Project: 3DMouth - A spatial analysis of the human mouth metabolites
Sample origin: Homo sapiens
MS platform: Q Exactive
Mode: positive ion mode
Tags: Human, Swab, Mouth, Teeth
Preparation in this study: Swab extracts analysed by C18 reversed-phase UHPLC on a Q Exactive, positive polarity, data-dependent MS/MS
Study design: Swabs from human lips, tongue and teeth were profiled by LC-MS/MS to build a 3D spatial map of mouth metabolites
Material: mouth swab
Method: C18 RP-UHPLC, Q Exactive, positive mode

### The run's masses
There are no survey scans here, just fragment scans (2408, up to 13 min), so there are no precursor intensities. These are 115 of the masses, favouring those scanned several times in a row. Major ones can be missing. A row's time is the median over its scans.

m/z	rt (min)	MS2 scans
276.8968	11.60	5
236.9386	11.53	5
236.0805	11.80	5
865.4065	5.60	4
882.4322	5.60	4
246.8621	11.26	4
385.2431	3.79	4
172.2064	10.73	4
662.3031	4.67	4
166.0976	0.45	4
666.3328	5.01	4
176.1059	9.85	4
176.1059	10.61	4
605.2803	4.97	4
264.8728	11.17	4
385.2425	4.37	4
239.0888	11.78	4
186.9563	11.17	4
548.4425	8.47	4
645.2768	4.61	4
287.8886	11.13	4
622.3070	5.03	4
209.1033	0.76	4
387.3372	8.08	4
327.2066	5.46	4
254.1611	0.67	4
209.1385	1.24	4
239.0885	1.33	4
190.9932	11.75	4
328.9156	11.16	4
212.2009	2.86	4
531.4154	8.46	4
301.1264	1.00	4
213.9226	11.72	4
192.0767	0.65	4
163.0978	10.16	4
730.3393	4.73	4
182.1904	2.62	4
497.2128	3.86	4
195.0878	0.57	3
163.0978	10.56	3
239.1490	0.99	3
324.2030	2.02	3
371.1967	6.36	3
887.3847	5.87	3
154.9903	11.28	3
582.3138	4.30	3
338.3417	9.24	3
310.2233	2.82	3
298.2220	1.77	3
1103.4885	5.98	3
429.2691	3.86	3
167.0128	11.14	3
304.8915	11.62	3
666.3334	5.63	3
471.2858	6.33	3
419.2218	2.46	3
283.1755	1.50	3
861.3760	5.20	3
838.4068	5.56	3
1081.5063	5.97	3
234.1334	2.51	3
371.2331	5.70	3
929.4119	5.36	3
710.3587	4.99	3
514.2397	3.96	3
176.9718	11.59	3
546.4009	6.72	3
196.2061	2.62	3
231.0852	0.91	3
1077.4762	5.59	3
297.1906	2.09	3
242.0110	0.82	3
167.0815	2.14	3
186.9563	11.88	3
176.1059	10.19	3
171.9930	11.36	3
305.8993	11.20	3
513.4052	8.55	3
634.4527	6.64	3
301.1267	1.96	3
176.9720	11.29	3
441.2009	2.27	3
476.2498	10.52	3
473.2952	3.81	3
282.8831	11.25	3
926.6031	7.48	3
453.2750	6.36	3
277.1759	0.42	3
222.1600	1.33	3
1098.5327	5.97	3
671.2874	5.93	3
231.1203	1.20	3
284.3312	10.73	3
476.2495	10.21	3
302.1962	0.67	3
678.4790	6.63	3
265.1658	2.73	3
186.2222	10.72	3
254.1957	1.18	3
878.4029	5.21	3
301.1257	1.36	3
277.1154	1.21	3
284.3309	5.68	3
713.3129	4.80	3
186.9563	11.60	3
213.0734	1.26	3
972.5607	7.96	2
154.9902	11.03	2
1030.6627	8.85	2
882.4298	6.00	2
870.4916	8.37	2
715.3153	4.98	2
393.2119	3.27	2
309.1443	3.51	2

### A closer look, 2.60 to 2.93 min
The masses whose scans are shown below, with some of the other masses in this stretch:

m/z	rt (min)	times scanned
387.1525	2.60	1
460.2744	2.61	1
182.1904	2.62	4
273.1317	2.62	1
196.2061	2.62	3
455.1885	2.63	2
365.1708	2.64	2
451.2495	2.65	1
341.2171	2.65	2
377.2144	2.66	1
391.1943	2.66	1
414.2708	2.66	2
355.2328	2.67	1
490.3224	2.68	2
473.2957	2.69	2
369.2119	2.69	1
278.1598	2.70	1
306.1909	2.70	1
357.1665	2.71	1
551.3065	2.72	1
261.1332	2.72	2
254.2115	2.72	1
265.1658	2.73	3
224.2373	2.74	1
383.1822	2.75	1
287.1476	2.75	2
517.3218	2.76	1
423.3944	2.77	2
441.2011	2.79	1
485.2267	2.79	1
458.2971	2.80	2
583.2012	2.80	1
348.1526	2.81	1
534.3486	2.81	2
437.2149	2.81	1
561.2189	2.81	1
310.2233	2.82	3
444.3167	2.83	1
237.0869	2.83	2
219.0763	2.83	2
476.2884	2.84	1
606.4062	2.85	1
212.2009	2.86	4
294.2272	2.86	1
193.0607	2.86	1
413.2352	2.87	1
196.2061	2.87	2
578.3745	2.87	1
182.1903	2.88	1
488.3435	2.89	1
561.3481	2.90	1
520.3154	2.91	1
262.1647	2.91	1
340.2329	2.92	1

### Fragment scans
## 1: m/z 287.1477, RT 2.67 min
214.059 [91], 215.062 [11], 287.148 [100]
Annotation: Best ion formula, uncertain: C13H20N4NaO2+. This ion alone may not settle the call. Confidence 0.74.
Peaks:
214.059 C9H9N3NaO2+ loss of C4H11N
287.148 C13H20N4NaO2+ (precursor)

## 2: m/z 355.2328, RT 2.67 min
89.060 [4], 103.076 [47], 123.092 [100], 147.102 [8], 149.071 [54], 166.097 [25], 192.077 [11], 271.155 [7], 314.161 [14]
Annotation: Ion formula C16H35O8+; adduct and structure open. Some main peaks are unassigned, so the spectrum may be mixed.

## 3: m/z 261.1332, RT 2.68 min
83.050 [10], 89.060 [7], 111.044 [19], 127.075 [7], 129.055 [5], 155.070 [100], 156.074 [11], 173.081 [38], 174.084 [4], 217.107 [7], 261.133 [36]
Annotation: Likely magnesium adduct ion: MgC12H19N3O2+. Confidence 0.65.

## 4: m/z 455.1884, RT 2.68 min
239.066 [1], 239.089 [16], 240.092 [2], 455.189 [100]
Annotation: Best ion formula, uncertain: C20H32NaO10+. This ion alone may not settle the call. Confidence 0.73.

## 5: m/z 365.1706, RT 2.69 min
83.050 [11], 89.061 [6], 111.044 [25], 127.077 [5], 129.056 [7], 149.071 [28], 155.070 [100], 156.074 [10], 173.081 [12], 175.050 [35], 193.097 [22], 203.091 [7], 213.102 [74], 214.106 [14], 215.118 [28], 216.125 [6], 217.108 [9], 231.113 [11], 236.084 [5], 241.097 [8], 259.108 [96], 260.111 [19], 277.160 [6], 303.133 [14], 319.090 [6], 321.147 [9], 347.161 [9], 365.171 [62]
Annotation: C18H25N2O6+; most likely C18H24N2O6 as [M+H]+. No structure assigned. Confidence 0.88.
Peaks:
83.050 C5H7O+
89.061 C4H9O2+
111.044 C6H7O2+
127.077 C7H11O2+
129.056 C6H9O3+
149.071 C8H9N2O+
175.050 C9H7N2O2+
193.097 C10H13N2O2+
203.091 C9H15O5+
213.102 C13H13N2O+
215.118 C13H15N2O+
216.125 C10H18NO4+
217.108 C10H17O5+
231.113 C13H15N2O2+
259.108 C14H15N2O3+
303.133 C16H19N2O4+ loss of C2H6O2
321.147 C16H21N2O5+ loss of C2H4O
347.161 C18H23N2O5+ loss of H2O
365.171 C18H25N2O6+ (precursor)

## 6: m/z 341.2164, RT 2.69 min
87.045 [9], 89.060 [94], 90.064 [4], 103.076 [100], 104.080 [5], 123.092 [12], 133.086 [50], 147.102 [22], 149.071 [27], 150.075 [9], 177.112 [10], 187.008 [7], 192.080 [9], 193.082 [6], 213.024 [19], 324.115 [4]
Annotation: C15H33O8+; most likely C15H32O8 as [M+H]+. No structure assigned. Confidence 0.99. Likely class: Organooxygen compounds.
Peaks:
87.045 C4H7O2+
89.060 C4H9O2+
103.076 C5H11O2+
147.102 C7H15O3+
177.112 C8H17O4+
Structure candidates for C15H32O8 [M+H]+, most likely first:
0.27 COCCOCCOCCOCCOCCOCCOCCO
0.73 not listed

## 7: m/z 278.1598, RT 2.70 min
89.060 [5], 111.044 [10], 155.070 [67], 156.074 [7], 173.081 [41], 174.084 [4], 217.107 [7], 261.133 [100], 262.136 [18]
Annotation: Tentatively 1,4,7,10-tetraoxacyclohexadecane-11,16-dione, O=C1CCCCC(=O)OCCOCCOCCO1 (C12H20O6, [M+NH4]+). Confidence 0.61.
Peaks:
89.060 C4H9O2+
111.044 C6H7O2+
217.107 C10H17O5+ loss of C2H7NO
261.133 C12H21O6+ loss of NH3
Structure candidates for C12H20O6 [M+NH4]+, most likely first:
0.61 1,4,7,10-tetraoxacyclohexadecane-11,16-dione, O=C1CCCCC(=O)OCCOCCOCCO1
0.39 not listed

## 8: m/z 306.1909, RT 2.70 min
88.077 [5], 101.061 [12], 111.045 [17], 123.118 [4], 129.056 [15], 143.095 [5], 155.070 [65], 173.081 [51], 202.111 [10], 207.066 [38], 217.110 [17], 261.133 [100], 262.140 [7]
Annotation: Best ion formula, uncertain: C14H28NO6+. A better scan would help confirm this. Confidence 0.69.
Peaks:
101.061 C5H9O2+
111.045 C6H7O2+
123.118 C9H15+
129.056 C6H9O3+
261.133 C12H21O6+ loss of C2H7N

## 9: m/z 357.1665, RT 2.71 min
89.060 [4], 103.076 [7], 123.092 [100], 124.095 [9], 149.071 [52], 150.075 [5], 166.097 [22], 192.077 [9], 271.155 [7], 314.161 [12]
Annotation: Best ion formula, uncertain: C17H21N6O3+. Confidence 0.53.
Peaks:
103.076 C5H11O2+
123.092 C7H11N2+
149.071 C8H9N2O+
166.097 C8H12N3O+
192.077 C9H10N3O2+
314.161 C16H20N5O2+ loss of HNCO

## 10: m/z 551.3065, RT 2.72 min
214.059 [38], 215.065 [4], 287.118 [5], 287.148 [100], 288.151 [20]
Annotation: C26H40N8NaO4+; most likely C13H20N4O2 as [2M+Na]+. No structure assigned. Confidence 0.86. Likely class: Benzene and substituted derivatives. This ion alone may not settle the call.

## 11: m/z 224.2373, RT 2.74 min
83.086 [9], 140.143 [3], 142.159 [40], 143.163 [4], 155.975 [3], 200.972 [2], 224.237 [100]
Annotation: C15H30N+; most likely C15H29N as [M+H]+. No structure assigned. Confidence 0.81. Likely class: Organonitrogen compounds.
Peaks:
83.086 C6H11+
140.143 C9H18N+ loss of C6H12
142.159 C9H20N+ loss of C6H10
224.237 C15H30N+ (precursor)

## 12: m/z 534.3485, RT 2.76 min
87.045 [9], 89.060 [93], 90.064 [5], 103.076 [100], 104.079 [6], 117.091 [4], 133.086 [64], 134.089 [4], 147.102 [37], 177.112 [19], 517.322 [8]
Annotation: Likely COCCOCCOCCOCCOCCOCCOCCOCCOCCOCCOCCO (C23H48O12, [M+NH4]+). Confidence 0.77. Likely class: Organooxygen compounds.
Peaks:
87.045 C4H7O2+
89.060 C4H9O2+
103.076 C5H11O2+ from *CCOCCOC
117.091 C6H13O2+
147.102 C7H15O3+ from *CCOCCOCCOC
177.112 C8H17O4+
517.322 C23H49O12+ loss of NH3
Structure candidates for C23H48O12 [M+NH4]+, most likely first:
0.77 COCCOCCOCCOCCOCCOCCOCCOCCOCCOCCOCCO
0.23 not listed

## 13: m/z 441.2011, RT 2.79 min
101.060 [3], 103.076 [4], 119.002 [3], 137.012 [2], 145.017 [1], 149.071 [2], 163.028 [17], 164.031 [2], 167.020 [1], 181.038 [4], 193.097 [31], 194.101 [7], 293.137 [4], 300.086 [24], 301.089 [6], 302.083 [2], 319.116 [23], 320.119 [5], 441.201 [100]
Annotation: Tentatively Cc1ccc(NC(=O)NC(C)c2ccccn2)cc1NC(=O)NC(C)c1ccccn1 or a related isomer (C23H26N6O2, [M+Na]+). Confidence 0.50. Likely class: Benzene and substituted derivatives. This ion alone may not settle the call.
Peaks:
101.060 C5H9O2+
103.076 C5H11O2+
149.071 C8H9N2O+
181.038 C9H6N2NaO+
293.137 C15H18N4NaO+
319.116 C16H16N4NaO2+
441.201 C23H26N6NaO2+ (precursor)

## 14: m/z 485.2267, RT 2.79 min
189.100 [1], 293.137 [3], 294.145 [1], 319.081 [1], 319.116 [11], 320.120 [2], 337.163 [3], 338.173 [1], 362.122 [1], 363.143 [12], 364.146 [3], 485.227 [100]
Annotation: C25H30N6NaO3+; most likely C25H30N6O3 as [M+Na]+. No structure assigned. Confidence 0.79.
Peaks:
337.163 C17H22N4NaO2+
338.173 C19H25NNaO3+
362.122 C17H17N5NaO3+
363.143 C18H20N4NaO3+
485.227 C25H30N6NaO3+ (precursor)

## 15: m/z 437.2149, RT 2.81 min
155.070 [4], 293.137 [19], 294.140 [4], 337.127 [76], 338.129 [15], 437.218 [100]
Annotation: C22H30N4NaO4+; most likely C22H30N4O4 as [M+Na]+. No structure assigned. Confidence 0.73.
Peaks:
293.137 C15H18N4NaO+
337.127 C16H18N4NaO3+
437.218 C22H30N4NaO4+ (precursor)

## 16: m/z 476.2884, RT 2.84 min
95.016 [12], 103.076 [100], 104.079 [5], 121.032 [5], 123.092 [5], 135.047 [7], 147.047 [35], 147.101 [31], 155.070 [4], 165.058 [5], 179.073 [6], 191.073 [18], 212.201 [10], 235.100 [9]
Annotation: Best ion formula, uncertain: C20H46NO9S+. Confidence 0.69.
Peaks:
95.016 C2H7O2S+
103.076 C5H11O2+
121.032 C4H9O2S+
135.047 C5H11O2S+
147.047 C6H11O2S+
147.101 C7H15O3+
165.058 C6H13O3S+
179.073 C7H15O3S+
191.073 C8H15O3S+
212.201 C13H26NO+

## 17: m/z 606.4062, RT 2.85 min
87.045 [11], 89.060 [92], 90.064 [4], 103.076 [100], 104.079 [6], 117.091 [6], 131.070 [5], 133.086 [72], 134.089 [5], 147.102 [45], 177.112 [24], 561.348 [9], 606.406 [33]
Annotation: C27H60NO13+; most likely C27H56O13 as [M+NH4]+. No structure assigned. Confidence 0.73. Likely class: Organooxygen compounds.
Peaks:
87.045 C4H7O2+
89.060 C4H9O2+
103.076 C5H11O2+
117.091 C6H13O2+
131.070 C6H11O3+
147.102 C7H15O3+
177.112 C8H17O4+
561.348 C25H53O13+ loss of C2H7N
606.406 C27H60NO13+ (precursor)
Structure candidates for C27H56O13 [M+NH4]+, most likely first:
0.40 CCOCCOCCOCCOCCOCCOCCOCCOCCOCCOCCOCCOCCOC
0.06 CCCOCCOCCOCCOCCOCCOCCOCCOCCOCCOCCOCCOCCO
0.54 not listed

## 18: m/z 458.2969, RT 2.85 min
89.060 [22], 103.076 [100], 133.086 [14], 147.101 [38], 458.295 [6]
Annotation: C20H44NO10+; most likely C20H40O10 as [M+NH4]+. No structure assigned. Confidence 0.73.
Peaks:
89.060 C4H9O2+
103.076 C5H11O2+
147.101 C7H15O3+
458.295 C20H44NO10+ (precursor)
Structure candidates for C20H40O10 [M+NH4]+, most likely first:
0.10 CCOC(=O)CCOCCOCCOCCOCCOCCOCCOCCOC
0.03 COCCOCCOCCOCCOC=COCCOCCOCCOCCOC (in silico)
0.87 not listed

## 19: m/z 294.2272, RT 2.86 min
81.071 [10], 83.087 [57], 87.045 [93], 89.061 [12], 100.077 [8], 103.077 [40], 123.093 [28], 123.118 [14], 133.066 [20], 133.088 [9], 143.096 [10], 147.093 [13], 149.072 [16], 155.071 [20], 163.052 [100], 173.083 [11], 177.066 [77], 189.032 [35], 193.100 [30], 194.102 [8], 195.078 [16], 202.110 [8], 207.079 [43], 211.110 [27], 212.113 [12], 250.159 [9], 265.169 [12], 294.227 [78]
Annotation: Best ion formula, uncertain: C14H32NO5+. A better scan would help confirm this. Some main peaks are unassigned, so the spectrum may be mixed.

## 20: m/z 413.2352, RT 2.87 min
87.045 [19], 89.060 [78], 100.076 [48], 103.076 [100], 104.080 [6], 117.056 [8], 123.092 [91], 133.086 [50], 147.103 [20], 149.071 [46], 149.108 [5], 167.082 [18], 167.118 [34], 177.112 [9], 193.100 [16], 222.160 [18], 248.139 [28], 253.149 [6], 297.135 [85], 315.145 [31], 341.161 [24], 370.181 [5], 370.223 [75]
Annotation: Best ion formula, uncertain: C18H37O10+. This ion alone may not settle the call. Confidence 0.62.
Peaks:
87.045 C4H7O2+
89.060 C4H9O2+
103.076 C5H11O2+
117.056 C5H9O3+
147.103 C7H15O3+
177.112 C8H17O4+
193.100 C15H13+
297.135 C15H21O6+
315.145 C15H23O7+

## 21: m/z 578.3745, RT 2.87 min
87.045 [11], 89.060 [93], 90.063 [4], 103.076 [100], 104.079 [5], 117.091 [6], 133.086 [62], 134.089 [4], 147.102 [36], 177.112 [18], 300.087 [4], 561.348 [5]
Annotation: Likely COCCOCCOCCOCCOCCOCCOCCOCCOCCOCCOCCOCCO (C25H52O13, [M+NH4]+). Confidence 0.70. Likely class: Organooxygen compounds.
Peaks:
87.045 C4H7O2+
89.060 C4H9O2+
103.076 C5H11O2+ from *CCOCCOC
117.091 C6H13O2+
147.102 C7H15O3+ from *CCOCCOCCOC
177.112 C8H17O4+
561.348 C25H53O13+ loss of NH3
Structure candidates for C25H52O13 [M+NH4]+, most likely first:
0.70 COCCOCCOCCOCCOCCOCCOCCOCCOCCOCCOCCOCCO
0.30 not listed

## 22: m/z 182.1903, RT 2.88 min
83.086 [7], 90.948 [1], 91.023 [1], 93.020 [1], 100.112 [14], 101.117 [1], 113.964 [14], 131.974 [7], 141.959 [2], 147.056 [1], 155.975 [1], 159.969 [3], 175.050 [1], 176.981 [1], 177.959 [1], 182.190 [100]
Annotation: Ion formula C12H24N+; adduct and structure open.

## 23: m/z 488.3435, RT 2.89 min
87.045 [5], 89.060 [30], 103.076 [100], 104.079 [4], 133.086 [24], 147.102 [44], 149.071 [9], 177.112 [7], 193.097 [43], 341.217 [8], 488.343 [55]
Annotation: Ion formula C22H50NO10+; adduct and structure open. Confidence 0.93. Likely class: Organooxygen compounds. A better scan would help confirm this.
Peaks:
87.045 C4H7O2+
89.060 C4H9O2+
103.076 C5H11O2+
147.102 C7H15O3+
177.112 C8H17O4+
341.217 C15H33O8+
488.343 C22H50NO10+ (precursor)

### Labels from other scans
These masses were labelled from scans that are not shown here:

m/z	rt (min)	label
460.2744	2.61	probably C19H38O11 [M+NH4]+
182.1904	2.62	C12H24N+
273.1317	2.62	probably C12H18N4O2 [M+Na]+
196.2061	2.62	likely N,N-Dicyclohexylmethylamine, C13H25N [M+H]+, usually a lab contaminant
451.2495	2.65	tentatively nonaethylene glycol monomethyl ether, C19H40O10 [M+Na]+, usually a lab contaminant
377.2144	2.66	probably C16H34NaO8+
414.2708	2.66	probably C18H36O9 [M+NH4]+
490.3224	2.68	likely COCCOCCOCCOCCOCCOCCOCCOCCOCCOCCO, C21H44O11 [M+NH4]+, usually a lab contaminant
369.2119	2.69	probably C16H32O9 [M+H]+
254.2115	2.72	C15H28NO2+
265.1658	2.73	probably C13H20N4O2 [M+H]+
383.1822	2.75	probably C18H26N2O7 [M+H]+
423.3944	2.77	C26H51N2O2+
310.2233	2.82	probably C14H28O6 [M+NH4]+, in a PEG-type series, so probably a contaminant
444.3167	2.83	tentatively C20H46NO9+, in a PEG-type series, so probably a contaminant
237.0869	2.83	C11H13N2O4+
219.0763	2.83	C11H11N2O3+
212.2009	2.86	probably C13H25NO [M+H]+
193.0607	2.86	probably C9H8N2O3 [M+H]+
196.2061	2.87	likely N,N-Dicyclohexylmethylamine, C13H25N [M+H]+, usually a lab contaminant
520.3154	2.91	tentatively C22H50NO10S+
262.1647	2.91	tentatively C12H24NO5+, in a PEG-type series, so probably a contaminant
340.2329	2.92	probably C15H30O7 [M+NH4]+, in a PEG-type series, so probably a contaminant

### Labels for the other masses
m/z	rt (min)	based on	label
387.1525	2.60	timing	probably [M+Na]+ of the molecule that gives 365.1708 (C18H24N2O6)
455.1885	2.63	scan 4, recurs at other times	tentatively C20H32NaO10+ (perhaps background, or a peak's tail)
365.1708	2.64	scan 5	probably C18H24N2O6 [M+H]+
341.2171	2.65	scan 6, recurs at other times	probably C15H32O8 [M+H]+ (perhaps background, or a peak's tail)
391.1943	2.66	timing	probably [M+Na]+ of the molecule that gives 369.2119 (C16H32O9)
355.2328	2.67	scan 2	probably C16H35O8+ (the spectrum may be mixed)
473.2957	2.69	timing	probably [M+H]+ of the molecule that gives 490.3224 (likely COCCOCCOCCOCCOCCOCCOCCOCCOCCOCCO), usually a lab contaminant
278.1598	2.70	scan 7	tentatively 1,4,7,10-tetraoxacyclohexadecane-11,16-dione, C12H20O6 [M+NH4]+, usually a lab contaminant
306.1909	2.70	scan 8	tentatively C14H28NO6+, in a PEG-type series, so probably a contaminant
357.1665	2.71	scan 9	tentatively C17H21N6O3+
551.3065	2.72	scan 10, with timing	probably [2M+Na]+ of the molecule that gives 265.1658 (C13H20N4O2)
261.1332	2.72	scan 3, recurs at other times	probably a magnesium adduct ion (perhaps background, or a peak's tail)
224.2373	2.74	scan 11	probably C15H29N [M+H]+
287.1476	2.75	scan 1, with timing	probably [M+Na]+ of the molecule that gives 265.1658 (C13H20N4O2)
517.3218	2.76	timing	probably [M+H]+ of the molecule that gives 534.3486 (likely COCCOCCOCCOCCOCCOCCOCCOCCOCCOCCOCCO), usually a lab contaminant
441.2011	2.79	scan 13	tentatively Cc1ccc(NC(=O)NC(C)c2ccccn2)cc1NC(=O)NC(C)c1ccccn1 or an isomer, C23H26N6O2 [M+Na]+
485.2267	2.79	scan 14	probably C25H30N6O3 [M+Na]+
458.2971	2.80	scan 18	probably C20H40O10 [M+NH4]+
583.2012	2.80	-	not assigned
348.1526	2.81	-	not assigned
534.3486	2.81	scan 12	likely COCCOCCOCCOCCOCCOCCOCCOCCOCCOCCOCCO, C23H48O12 [M+NH4]+, usually a lab contaminant
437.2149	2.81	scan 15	probably C22H30N4O4 [M+Na]+
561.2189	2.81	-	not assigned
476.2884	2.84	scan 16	tentatively C20H46NO9S+
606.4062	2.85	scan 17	probably C27H56O13 [M+NH4]+
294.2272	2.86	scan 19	tentatively C14H32NO5+ (the spectrum may be mixed), in a PEG-type series, so probably a contaminant
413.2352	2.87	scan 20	tentatively C18H37O10+
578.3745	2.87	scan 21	likely COCCOCCOCCOCCOCCOCCOCCOCCOCCOCCOCCOCCO, C25H52O13 [M+NH4]+, usually a lab contaminant
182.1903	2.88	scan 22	probably C12H24N+
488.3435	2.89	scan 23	probably C22H50NO10+, in a PEG-type series, so probably a contaminant
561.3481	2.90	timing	probably [M+H]+ of the molecule that gives 578.3745 (likely COCCOCCOCCOCCOCCOCCOCCOCCOCCOCCOCCOCCO), usually a lab contaminant

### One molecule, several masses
- At 2.64 min, 2 masses probably come from one molecule, C18H24N2O6: 365.1708 [M+H]+ and 387.1525 [M+Na]+.
- At 2.68 min, 2 masses probably come from one molecule, likely COCCOCCOCCOCCOCCOCCOCCOCCOCCOCCO (C21H44O11), usually a lab contaminant: 490.3224 [M+NH4]+ and 473.2957 [M+H]+.
- At 2.69 min, 2 masses probably come from one molecule, C16H32O9: 369.2119 [M+H]+ and 391.1943 [M+Na]+.
- At 2.73 min, 3 masses probably come from one molecule, C13H20N4O2: 265.1658 [M+H]+, 287.1476 [M+Na]+ and 551.3065 [2M+Na]+.
- At 2.81 min, 2 masses probably come from one molecule, likely COCCOCCOCCOCCOCCOCCOCCOCCOCCOCCOCCO (C23H48O12), usually a lab contaminant: 534.3486 [M+NH4]+ and 517.3218 [M+H]+.
- At 2.87 min, 2 masses probably come from one molecule, likely COCCOCCOCCOCCOCCOCCOCCOCCOCCOCCOCCOCCO (C25H52O13), usually a lab contaminant: 578.3745 [M+NH4]+ and 561.3481 [M+H]+.